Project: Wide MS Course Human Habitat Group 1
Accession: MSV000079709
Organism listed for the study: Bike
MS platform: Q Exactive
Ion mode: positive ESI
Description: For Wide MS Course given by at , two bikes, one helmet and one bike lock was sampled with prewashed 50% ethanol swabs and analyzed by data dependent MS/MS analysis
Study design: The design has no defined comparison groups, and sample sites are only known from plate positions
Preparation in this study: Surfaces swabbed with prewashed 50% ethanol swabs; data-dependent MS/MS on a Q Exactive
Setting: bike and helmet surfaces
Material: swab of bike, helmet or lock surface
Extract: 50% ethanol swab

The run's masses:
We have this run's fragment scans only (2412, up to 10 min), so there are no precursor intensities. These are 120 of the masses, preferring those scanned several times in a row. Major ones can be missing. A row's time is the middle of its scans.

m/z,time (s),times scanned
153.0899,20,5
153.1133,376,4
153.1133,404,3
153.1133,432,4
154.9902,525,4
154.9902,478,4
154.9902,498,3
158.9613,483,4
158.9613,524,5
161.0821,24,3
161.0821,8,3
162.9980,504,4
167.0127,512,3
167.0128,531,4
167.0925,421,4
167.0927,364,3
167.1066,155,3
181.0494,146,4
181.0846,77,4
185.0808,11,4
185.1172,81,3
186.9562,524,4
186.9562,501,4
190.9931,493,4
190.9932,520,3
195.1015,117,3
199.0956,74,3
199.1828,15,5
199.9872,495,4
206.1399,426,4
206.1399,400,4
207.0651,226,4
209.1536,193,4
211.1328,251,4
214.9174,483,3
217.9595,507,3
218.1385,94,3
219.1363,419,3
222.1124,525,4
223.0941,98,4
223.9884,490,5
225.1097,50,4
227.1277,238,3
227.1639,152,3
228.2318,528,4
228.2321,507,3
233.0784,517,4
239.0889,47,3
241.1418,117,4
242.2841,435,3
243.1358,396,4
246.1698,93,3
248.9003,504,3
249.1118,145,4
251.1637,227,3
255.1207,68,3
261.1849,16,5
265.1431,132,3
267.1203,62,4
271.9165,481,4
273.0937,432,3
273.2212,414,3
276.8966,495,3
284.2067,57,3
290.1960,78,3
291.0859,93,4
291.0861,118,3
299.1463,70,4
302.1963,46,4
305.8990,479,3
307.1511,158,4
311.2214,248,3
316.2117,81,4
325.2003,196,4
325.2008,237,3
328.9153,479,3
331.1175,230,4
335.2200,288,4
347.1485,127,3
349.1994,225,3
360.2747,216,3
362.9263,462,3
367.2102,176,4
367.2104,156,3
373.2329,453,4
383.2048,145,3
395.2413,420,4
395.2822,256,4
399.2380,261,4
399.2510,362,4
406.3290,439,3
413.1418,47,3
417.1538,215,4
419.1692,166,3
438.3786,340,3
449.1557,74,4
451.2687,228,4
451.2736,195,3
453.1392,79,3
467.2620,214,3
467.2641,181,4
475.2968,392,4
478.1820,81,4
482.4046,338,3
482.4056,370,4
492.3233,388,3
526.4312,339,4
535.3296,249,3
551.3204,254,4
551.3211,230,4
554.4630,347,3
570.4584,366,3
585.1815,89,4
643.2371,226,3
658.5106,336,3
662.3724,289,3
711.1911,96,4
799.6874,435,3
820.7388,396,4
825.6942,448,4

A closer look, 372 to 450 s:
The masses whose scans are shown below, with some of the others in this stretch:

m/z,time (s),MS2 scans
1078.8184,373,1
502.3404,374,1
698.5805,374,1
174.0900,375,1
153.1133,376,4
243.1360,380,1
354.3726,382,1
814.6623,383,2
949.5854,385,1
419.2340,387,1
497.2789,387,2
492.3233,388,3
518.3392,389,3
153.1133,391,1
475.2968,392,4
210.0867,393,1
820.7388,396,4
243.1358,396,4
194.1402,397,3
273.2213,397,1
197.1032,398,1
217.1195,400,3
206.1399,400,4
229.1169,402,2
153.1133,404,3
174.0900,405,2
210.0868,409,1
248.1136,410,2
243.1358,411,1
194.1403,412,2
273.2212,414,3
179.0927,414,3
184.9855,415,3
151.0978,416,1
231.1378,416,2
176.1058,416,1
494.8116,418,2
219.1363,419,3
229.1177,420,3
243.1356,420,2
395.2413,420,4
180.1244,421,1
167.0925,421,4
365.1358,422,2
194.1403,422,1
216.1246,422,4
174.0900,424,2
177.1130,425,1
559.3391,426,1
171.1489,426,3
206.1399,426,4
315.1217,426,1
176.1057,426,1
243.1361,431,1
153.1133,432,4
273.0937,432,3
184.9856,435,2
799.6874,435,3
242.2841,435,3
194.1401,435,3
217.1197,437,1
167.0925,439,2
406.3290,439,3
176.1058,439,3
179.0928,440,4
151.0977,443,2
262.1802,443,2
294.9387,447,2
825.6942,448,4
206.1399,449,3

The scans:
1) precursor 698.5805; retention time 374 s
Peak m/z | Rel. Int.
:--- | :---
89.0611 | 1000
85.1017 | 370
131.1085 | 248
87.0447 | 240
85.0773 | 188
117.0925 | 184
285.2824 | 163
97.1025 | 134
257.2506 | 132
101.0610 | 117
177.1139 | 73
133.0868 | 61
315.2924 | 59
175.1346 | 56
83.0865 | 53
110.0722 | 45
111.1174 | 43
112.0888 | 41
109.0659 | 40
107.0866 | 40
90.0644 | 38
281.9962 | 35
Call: Small ions: 87.0447 C4H7O2+, 85.1017 C6H13+.

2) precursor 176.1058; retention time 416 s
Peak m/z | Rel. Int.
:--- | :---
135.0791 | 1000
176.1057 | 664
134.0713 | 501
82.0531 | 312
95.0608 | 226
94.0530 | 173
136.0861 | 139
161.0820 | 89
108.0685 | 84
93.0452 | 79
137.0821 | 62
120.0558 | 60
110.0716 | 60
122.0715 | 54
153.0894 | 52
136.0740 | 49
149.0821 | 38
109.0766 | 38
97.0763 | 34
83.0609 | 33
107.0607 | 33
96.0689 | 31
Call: Small ions: 161.0820 C8H9N4+, 137.0821 C6H9N4+, 134.0713 C7H8N3+, 122.0715 C6H8N3+, 120.0558 C6H6N3+, 110.0716 C5H8N3+.

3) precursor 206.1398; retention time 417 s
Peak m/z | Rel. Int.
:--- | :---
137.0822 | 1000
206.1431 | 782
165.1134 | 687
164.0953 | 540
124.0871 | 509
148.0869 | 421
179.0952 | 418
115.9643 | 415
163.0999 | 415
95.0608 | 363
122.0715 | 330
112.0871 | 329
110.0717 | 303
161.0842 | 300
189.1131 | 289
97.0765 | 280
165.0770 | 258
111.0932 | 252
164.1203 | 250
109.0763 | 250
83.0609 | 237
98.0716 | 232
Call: Neutral losses: NH3 to 189.1131. Small ions: 165.1134 C8H13N4+, 148.0869 C8H10N3+, 137.0822 C6H9N4+, 124.0871 C6H10N3+, 122.0715 C6H8N3+, 112.0871 C5H10N3+, 109.0763 C6H9N2+, 98.0716 C4H8N3+, 97.0765 C5H9N2+, 95.0608 C5H7N2+, 83.0609 C4H7N2+.

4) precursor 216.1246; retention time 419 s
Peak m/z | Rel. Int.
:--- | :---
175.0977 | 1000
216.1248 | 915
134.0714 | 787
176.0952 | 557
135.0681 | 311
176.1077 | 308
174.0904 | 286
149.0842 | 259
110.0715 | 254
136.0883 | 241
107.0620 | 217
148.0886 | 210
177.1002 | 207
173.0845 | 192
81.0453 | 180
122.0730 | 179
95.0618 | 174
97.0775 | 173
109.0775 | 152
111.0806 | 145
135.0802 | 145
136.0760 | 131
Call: Tentative composition C11H14N5+. The call may need more than this one scan.

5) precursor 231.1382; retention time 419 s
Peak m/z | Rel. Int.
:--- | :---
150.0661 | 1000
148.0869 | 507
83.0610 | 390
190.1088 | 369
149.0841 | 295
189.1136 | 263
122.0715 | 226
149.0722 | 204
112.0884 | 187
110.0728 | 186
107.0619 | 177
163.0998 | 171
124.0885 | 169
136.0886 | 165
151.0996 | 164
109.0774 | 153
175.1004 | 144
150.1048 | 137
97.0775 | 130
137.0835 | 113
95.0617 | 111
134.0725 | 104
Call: Small ions: 83.0610 C4H7N2+.

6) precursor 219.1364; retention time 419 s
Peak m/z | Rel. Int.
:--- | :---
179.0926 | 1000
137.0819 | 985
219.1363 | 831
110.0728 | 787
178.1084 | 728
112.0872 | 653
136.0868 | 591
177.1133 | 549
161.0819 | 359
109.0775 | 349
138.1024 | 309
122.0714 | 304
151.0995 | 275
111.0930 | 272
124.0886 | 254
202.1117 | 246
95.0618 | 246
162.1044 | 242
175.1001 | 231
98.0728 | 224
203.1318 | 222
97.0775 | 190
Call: The ion at 110.0728 would be the monomer if this is a proton-bound dimer. Small ions: 138.1024 C7H12N3+, 136.0868 C7H10N3+, 122.0714 C6H8N3+, 112.0872 C5H10N3+.

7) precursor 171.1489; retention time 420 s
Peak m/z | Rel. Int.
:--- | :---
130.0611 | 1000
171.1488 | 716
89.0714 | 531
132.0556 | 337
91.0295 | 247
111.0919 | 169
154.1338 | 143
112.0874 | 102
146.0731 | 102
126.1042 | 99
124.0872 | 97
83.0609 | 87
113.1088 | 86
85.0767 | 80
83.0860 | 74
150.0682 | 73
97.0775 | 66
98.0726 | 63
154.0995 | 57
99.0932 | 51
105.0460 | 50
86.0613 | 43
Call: Tentative composition C9H19N2O+. The call may need more than this one scan.

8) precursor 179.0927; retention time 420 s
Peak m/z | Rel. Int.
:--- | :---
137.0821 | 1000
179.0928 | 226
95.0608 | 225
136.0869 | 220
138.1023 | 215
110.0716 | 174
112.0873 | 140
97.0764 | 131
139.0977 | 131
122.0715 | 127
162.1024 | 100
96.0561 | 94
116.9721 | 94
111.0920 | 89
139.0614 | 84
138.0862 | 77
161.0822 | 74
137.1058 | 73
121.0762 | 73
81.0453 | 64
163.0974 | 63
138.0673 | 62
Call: Ion C8H11N4O+, likely [M+H]+ of C8H10N4O; structure open. Confidence 0.83.
Peak assignments: m/z 179.0928 C8H11N4O+ precursor | m/z 161.0822 C8H9N4+ (H2O lost) | m/z 139.0614 C5H7N4O+ (C3H4 lost) | m/z 137.0821 C6H9N4+ (C2H2O lost) | m/z 136.0869 C7H10N3+ (HNCO lost) | m/z 122.0715 C6H8N3+ (C2H3NO lost) | m/z 121.0762 C7H9N2+ (CH2N2O lost) | m/z 112.0873 C5H10N3+ (C3HNO lost) | m/z 111.0920 C6H11N2+ (C2N2O lost) | m/z 110.0716 C5H8N3+ (C3H3NO lost) | m/z 97.0764 C5H9N2+ (C3H2N2O lost) | m/z 96.0561 C4H6N3+ (C4H5NO lost) | m/z 95.0608 C5H7N2+ (C3H4N2O lost) | m/z 81.0453 C4H5N2+ (C4H6N2O lost)

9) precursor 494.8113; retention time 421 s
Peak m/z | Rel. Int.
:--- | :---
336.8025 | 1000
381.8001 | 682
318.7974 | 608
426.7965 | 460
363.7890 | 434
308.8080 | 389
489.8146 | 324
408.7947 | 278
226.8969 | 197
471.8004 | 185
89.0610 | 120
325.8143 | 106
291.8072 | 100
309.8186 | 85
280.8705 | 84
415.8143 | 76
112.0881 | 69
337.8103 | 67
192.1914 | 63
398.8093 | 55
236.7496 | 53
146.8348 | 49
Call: Likely inorganic or metal-containing ion. Confidence 0.80.

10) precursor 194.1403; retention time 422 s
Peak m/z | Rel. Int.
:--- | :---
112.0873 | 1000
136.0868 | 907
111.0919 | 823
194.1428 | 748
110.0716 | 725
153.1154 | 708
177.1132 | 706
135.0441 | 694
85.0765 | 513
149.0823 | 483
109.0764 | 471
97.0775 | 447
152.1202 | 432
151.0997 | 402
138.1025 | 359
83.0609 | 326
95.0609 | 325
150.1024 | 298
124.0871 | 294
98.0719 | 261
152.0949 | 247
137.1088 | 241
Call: Neutral losses: NH3 to 177.1132, C2H7N to 149.0823. Formula candidates: C9H16N5+, score 0.77. The first would be C9H15N5 as [M+H]+. Assuming C9H16N5+: fragments: 150.1024 C8H12N3+, 149.0823 C7H9N4+, 138.1025 C7H12N3+, 136.0868 C7H10N3+, 124.0871 C6H10N3+, 112.0873 C5H10N3+, 111.0919 C6H11N2+, 110.0716 C5H8N3+, 109.0764 C6H9N2+, 98.0719 C4H8N3+, 95.0609 C5H7N2+, 85.0765 C4H9N2+, 83.0609 C4H7N2+.

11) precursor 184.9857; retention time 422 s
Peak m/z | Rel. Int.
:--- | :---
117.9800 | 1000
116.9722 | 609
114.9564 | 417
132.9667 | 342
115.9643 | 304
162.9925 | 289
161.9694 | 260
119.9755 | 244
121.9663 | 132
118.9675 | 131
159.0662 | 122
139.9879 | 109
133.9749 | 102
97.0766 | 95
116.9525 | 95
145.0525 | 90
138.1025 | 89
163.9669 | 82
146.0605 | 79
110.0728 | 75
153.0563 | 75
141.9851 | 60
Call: Likely inorganic or metal-containing ion. Confidence 0.80.

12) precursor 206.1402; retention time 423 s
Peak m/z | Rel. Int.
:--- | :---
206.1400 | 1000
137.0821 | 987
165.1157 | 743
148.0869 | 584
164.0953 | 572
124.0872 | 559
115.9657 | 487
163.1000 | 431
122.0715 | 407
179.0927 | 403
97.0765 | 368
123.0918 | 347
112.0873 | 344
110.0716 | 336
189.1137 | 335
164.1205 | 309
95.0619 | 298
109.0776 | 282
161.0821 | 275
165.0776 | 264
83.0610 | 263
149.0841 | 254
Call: Tentative composition C10H16N5+.

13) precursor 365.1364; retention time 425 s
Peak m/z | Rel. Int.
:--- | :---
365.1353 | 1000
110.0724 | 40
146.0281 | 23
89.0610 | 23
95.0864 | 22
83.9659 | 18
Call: Composition C20H22NaO5+; not identified further. Another ion of the same compound would help confirm this.

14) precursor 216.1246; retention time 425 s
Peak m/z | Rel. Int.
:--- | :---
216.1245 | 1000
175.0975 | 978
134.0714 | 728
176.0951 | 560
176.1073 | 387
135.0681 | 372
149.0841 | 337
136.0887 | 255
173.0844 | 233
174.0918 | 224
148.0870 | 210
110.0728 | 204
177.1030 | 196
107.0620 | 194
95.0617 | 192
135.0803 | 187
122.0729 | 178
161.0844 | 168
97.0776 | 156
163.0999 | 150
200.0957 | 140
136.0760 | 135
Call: Tentative composition C11H14N5+. The call may need more than this one scan.

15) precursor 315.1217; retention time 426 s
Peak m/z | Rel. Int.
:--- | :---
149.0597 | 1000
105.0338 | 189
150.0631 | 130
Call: Likely Diethylene glycol dibenzoate, O=C(OCCOCCOC(=O)c1ccccc1)c1ccccc1 or a close isomer (C18H18O5, [M+H]+). Confidence 0.89.
Possible structures for C18H18O5 [M+H]+ (probability): Diethylene glycol dibenzoate, O=C(OCCOCCOC(=O)c1ccccc1)c1ccccc1, p=42% | not listed, p=58%
Peak assignments: m/z 149.0597 C9H9O2+ (C9H10O3 lost) | m/z 105.0338 C7H5O+

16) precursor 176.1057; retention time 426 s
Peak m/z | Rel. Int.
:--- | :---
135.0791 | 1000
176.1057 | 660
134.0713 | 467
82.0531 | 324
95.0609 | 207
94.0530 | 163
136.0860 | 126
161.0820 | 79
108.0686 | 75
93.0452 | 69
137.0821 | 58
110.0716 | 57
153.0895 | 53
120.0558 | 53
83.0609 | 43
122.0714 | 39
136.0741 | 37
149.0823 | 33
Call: Small ions: 161.0820 C8H9N4+, 137.0821 C6H9N4+, 134.0713 C7H8N3+, 120.0558 C6H6N3+, 110.0716 C5H8N3+.

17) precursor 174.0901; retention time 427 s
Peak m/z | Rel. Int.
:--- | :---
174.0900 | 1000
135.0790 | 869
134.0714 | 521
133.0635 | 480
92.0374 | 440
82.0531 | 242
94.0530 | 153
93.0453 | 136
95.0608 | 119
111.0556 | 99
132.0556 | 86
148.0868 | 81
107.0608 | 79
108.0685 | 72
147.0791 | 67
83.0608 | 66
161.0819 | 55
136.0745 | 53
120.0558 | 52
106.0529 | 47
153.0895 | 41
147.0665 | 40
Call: Small ions: 134.0714 C7H8N3+, 132.0556 C7H6N3+, 120.0558 C6H6N3+, 107.0608 C6H7N2+.

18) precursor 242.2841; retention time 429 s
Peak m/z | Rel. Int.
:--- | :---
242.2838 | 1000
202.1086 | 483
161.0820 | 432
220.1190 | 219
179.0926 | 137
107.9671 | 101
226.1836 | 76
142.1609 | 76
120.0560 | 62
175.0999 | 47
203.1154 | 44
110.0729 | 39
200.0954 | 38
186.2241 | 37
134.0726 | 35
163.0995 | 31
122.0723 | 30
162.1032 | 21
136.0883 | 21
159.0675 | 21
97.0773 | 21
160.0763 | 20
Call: Tentative composition C16H36N+. Some main peaks are unassigned, so the spectrum may be mixed.

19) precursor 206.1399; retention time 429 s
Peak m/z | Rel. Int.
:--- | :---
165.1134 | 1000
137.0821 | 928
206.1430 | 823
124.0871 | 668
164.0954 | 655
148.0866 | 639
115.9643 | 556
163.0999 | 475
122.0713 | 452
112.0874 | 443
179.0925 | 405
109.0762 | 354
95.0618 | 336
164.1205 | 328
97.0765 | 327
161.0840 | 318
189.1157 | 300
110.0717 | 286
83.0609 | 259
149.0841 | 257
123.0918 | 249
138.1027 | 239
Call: Formula candidates: C10H16N5+, score 0.66. Assuming C10H16N5+: assigned ions: 165.1134 C8H13N4+, 148.0866 C8H10N3+, 138.1027 C7H12N3+, 137.0821 C6H9N4+, 124.0871 C6H10N3+, 122.0713 C6H8N3+, 112.0874 C5H10N3+, 110.0717 C5H8N3+, 109.0762 C6H9N2+, 97.0765 C5H9N2+, 83.0609 C4H7N2+.

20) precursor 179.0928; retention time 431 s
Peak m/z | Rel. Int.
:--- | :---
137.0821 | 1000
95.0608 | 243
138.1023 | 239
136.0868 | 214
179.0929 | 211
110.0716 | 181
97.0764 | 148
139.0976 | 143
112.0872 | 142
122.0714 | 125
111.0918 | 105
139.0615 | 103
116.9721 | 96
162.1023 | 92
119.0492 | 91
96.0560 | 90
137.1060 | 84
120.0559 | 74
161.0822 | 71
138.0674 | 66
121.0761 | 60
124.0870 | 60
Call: Ion C8H11N4O+, likely [M+H]+ of C8H10N4O; structure open. Confidence 0.83.
Peak assignments: m/z 179.0929 C8H11N4O+ precursor | m/z 161.0822 C8H9N4+ (H2O lost) | m/z 139.0615 C5H7N4O+ (C3H4 lost) | m/z 137.0821 C6H9N4+ (C2H2O lost) | m/z 136.0868 C7H10N3+ (HNCO lost) | m/z 124.0870 C6H10N3+ (C2HNO lost) | m/z 122.0714 C6H8N3+ (C2H3NO lost) | m/z 121.0761 C7H9N2+ (CH2N2O lost) | m/z 120.0559 C6H6N3+ (C2H5NO lost) | m/z 112.0872 C5H10N3+ (C3HNO lost) | m/z 111.0918 C6H11N2+ (C2N2O lost) | m/z 110.0716 C5H8N3+ (C3H3NO lost) | m/z 97.0764 C5H9N2+ (C3H2N2O lost) | m/z 96.0560 C4H6N3+ (C4H5NO lost) | m/z 95.0608 C5H7N2+ (C3H4N2O lost)

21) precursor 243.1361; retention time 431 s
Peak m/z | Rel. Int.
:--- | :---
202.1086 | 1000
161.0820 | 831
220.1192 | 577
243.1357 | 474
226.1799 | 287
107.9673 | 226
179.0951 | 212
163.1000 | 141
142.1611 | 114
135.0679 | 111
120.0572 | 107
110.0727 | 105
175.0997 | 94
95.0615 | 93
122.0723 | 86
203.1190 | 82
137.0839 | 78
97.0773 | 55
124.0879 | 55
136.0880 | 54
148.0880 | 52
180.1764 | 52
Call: Composition C12H15N6+; not identified further. Another ion of the same compound would help confirm this.

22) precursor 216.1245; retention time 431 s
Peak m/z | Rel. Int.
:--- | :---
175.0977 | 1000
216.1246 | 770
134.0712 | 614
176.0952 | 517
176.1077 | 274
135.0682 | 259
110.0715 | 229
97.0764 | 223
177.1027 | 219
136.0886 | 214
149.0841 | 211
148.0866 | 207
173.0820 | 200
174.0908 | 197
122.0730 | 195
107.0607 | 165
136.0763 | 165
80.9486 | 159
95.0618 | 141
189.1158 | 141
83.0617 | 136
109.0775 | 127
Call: Tentative composition C11H14N5+. The call may need more than this one scan.

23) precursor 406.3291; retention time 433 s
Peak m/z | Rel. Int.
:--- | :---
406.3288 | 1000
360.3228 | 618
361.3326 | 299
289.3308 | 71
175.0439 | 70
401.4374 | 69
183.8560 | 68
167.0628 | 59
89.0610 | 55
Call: Tentative composition C23H45NNaO3+. A better scan would help confirm this. Confidence 0.83.
Possible structures for C23H45NO3 [M+Na]+ (probability): Serinolamide A, CCCCCCCCCCCCCC=CCCC(=O)N(C)C(CO)COC, p=20% | not listed, p=80%
Peak assignments: m/z 406.3288 C23H45NNaO3+ precursor | m/z 360.3228 C22H43NNaO+ (CH2O2 lost)

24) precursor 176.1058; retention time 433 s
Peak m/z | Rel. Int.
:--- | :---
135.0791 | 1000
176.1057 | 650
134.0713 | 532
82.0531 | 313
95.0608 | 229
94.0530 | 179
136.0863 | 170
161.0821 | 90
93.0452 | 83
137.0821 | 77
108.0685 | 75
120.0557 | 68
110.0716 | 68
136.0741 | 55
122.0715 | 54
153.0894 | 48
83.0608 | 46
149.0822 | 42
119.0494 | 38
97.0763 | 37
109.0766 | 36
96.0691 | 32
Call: Small ions: 161.0821 C8H9N4+, 137.0821 C6H9N4+, 134.0713 C7H8N3+, 122.0715 C6H8N3+, 120.0557 C6H6N3+, 110.0716 C5H8N3+.

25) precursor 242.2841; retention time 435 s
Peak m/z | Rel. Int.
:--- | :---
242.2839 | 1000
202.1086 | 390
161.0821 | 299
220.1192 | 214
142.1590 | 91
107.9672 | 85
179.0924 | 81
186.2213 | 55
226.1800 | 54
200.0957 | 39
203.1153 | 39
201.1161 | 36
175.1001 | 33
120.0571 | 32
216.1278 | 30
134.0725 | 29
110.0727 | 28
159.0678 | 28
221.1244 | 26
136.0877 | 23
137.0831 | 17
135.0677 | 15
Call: Tentative composition C16H36N+.

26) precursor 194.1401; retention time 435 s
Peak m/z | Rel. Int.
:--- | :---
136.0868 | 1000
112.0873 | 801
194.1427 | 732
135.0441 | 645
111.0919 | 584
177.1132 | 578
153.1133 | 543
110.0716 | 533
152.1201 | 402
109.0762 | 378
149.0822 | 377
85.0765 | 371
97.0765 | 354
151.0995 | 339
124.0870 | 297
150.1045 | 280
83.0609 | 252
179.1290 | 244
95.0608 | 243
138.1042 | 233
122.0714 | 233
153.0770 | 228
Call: Neutral losses: NH3 to 177.1132, C2H7N to 149.0822. Small ions: 153.1133 C7H13N4+, 149.0822 C7H9N4+, 136.0868 C7H10N3+, 124.0870 C6H10N3+, 122.0714 C6H8N3+, 111.0919 C6H11N2+, 109.0762 C6H9N2+, 97.0765 C5H9N2+, 95.0608 C5H7N2+, 85.0765 C4H9N2+, 83.0609 C4H7N2+.

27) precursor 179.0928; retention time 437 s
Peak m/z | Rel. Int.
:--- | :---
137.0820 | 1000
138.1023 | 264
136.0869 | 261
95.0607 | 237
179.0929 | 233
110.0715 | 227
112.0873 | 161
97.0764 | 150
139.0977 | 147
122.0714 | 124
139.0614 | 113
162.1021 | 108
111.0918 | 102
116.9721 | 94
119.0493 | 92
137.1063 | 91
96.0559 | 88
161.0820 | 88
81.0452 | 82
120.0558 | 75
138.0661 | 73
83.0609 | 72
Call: Ion C8H11N4O+, likely [M+H]+ of C8H10N4O; structure open. Confidence 0.83.
Peak assignments: m/z 179.0929 C8H11N4O+ precursor | m/z 161.0820 C8H9N4+ (H2O lost) | m/z 139.0614 C5H7N4O+ (C3H4 lost) | m/z 138.0661 C6H8N3O+ (C2H3N lost) | m/z 137.0820 C6H9N4+ (C2H2O lost) | m/z 136.0869 C7H10N3+ (HNCO lost) | m/z 122.0714 C6H8N3+ (C2H3NO lost) | m/z 120.0558 C6H6N3+ (C2H5NO lost) | m/z 112.0873 C5H10N3+ (C3HNO lost) | m/z 111.0918 C6H11N2+ (C2N2O lost) | m/z 110.0715 C5H8N3+ (C3H3NO lost) | m/z 97.0764 C5H9N2+ (C3H2N2O lost) | m/z 96.0559 C4H6N3+ (C4H5NO lost) | m/z 95.0607 C5H7N2+ (C3H4N2O lost) | m/z 83.0609 C4H7N2+ (C4H4N2O lost) | m/z 81.0452 C4H5N2+ (C4H6N2O lost)

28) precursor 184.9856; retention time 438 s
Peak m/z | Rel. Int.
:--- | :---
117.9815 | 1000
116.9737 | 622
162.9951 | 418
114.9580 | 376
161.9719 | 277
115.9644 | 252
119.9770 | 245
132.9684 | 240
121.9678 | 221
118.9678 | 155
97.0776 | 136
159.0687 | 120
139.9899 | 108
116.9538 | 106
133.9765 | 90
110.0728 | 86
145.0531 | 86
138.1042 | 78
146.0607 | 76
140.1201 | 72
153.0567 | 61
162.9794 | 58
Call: Likely inorganic or metal-containing ion. Confidence 0.80.

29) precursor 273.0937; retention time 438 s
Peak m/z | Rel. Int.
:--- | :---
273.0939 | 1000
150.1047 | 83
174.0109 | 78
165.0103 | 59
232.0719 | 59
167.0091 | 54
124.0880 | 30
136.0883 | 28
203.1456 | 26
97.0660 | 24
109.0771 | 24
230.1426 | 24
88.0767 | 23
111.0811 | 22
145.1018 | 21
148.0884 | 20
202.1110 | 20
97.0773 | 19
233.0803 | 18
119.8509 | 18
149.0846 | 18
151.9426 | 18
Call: Small ions: 145.1018 C11H13+, 111.0811 C7H11O+.

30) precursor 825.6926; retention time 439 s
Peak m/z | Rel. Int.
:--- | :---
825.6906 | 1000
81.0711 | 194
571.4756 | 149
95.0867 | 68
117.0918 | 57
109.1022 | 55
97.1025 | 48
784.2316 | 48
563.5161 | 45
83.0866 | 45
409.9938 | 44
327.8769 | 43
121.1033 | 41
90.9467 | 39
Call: Tentative composition C48H93N2O8+.

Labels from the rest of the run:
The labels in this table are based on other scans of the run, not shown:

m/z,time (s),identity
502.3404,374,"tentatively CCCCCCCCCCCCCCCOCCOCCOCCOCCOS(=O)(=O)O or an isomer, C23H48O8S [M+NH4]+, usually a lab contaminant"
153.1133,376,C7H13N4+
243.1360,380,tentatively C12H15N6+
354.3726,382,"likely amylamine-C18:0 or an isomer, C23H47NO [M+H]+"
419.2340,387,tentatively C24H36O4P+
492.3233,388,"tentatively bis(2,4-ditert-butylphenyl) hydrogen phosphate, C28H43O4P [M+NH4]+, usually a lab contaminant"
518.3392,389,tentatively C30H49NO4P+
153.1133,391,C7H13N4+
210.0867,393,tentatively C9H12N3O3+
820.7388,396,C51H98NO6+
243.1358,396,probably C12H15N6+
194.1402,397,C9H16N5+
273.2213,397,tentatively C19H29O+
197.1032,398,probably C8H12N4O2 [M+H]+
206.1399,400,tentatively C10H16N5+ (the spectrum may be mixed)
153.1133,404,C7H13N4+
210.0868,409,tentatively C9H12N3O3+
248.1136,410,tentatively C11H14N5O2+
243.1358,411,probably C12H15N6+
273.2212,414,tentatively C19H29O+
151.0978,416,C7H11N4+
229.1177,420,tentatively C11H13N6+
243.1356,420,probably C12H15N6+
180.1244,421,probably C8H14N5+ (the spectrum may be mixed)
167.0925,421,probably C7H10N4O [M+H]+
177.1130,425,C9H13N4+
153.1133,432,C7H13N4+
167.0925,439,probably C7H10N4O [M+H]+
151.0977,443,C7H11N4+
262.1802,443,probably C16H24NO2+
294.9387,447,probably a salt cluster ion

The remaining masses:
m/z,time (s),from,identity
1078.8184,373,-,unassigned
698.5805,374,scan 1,unassigned
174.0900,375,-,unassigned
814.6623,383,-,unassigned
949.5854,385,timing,"probably [2M+H]+ of the molecule that gives 492.3233 (C28H43O4P), usually a lab contaminant"
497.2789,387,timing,"probably [M+Na]+ of the molecule that gives 492.3233 (C28H43O4P), usually a lab contaminant"
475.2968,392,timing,"probably [M+H]+ of the molecule that gives 492.3233 (C28H43O4P), usually a lab contaminant"
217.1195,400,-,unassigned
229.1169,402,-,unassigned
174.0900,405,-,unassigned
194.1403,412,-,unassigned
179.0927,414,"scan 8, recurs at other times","probably C8H10N4O [M+H]+ (perhaps background, or a peak's tail)"
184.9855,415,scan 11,probably an inorganic or metal-containing ion
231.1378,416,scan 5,unassigned
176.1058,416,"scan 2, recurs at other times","unassigned (perhaps background, or a peak's tail)"
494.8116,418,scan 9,probably an inorganic or metal-containing ion
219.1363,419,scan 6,unassigned
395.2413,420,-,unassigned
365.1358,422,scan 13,probably C20H22NaO5+
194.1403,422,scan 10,unassigned
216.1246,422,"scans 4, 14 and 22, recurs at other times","tentatively C11H14N5+ (perhaps background, or a peak's tail)"
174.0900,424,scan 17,unassigned
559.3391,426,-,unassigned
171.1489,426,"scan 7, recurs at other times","tentatively C9H19N2O+ (perhaps background, or a peak's tail)"
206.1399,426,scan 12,tentatively C10H16N5+
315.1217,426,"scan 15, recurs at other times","likely Diethylene glycol dibenzoate or an isomer, C18H18O5 [M+H]+, usually a lab contaminant (perhaps background, or a peak's tail)"
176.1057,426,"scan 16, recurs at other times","unassigned (perhaps background, or a peak's tail)"
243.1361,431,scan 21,probably C12H15N6+
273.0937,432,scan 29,unassigned
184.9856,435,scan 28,probably an inorganic or metal-containing ion
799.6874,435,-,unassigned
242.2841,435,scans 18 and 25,tentatively C16H36N+ (the spectrum may be mixed)
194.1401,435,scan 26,unassigned
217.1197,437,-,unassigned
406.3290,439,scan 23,tentatively C23H45NNaO3+
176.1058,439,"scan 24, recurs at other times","unassigned (perhaps background, or a peak's tail)"
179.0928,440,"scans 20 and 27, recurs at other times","probably C8H10N4O [M+H]+ (perhaps background, or a peak's tail)"
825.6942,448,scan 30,tentatively C48H93N2O8+
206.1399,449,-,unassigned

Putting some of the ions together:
- At 388 s, 4 masses probably come from one molecule, tentatively bis(2,4-ditert-butylphenyl) hydrogen phosphate (C28H43O4P), usually a lab contaminant: 492.3233 [M+NH4]+, 475.2968 [M+H]+, 497.2789 [M+Na]+ and 949.5854 [2M+H]+.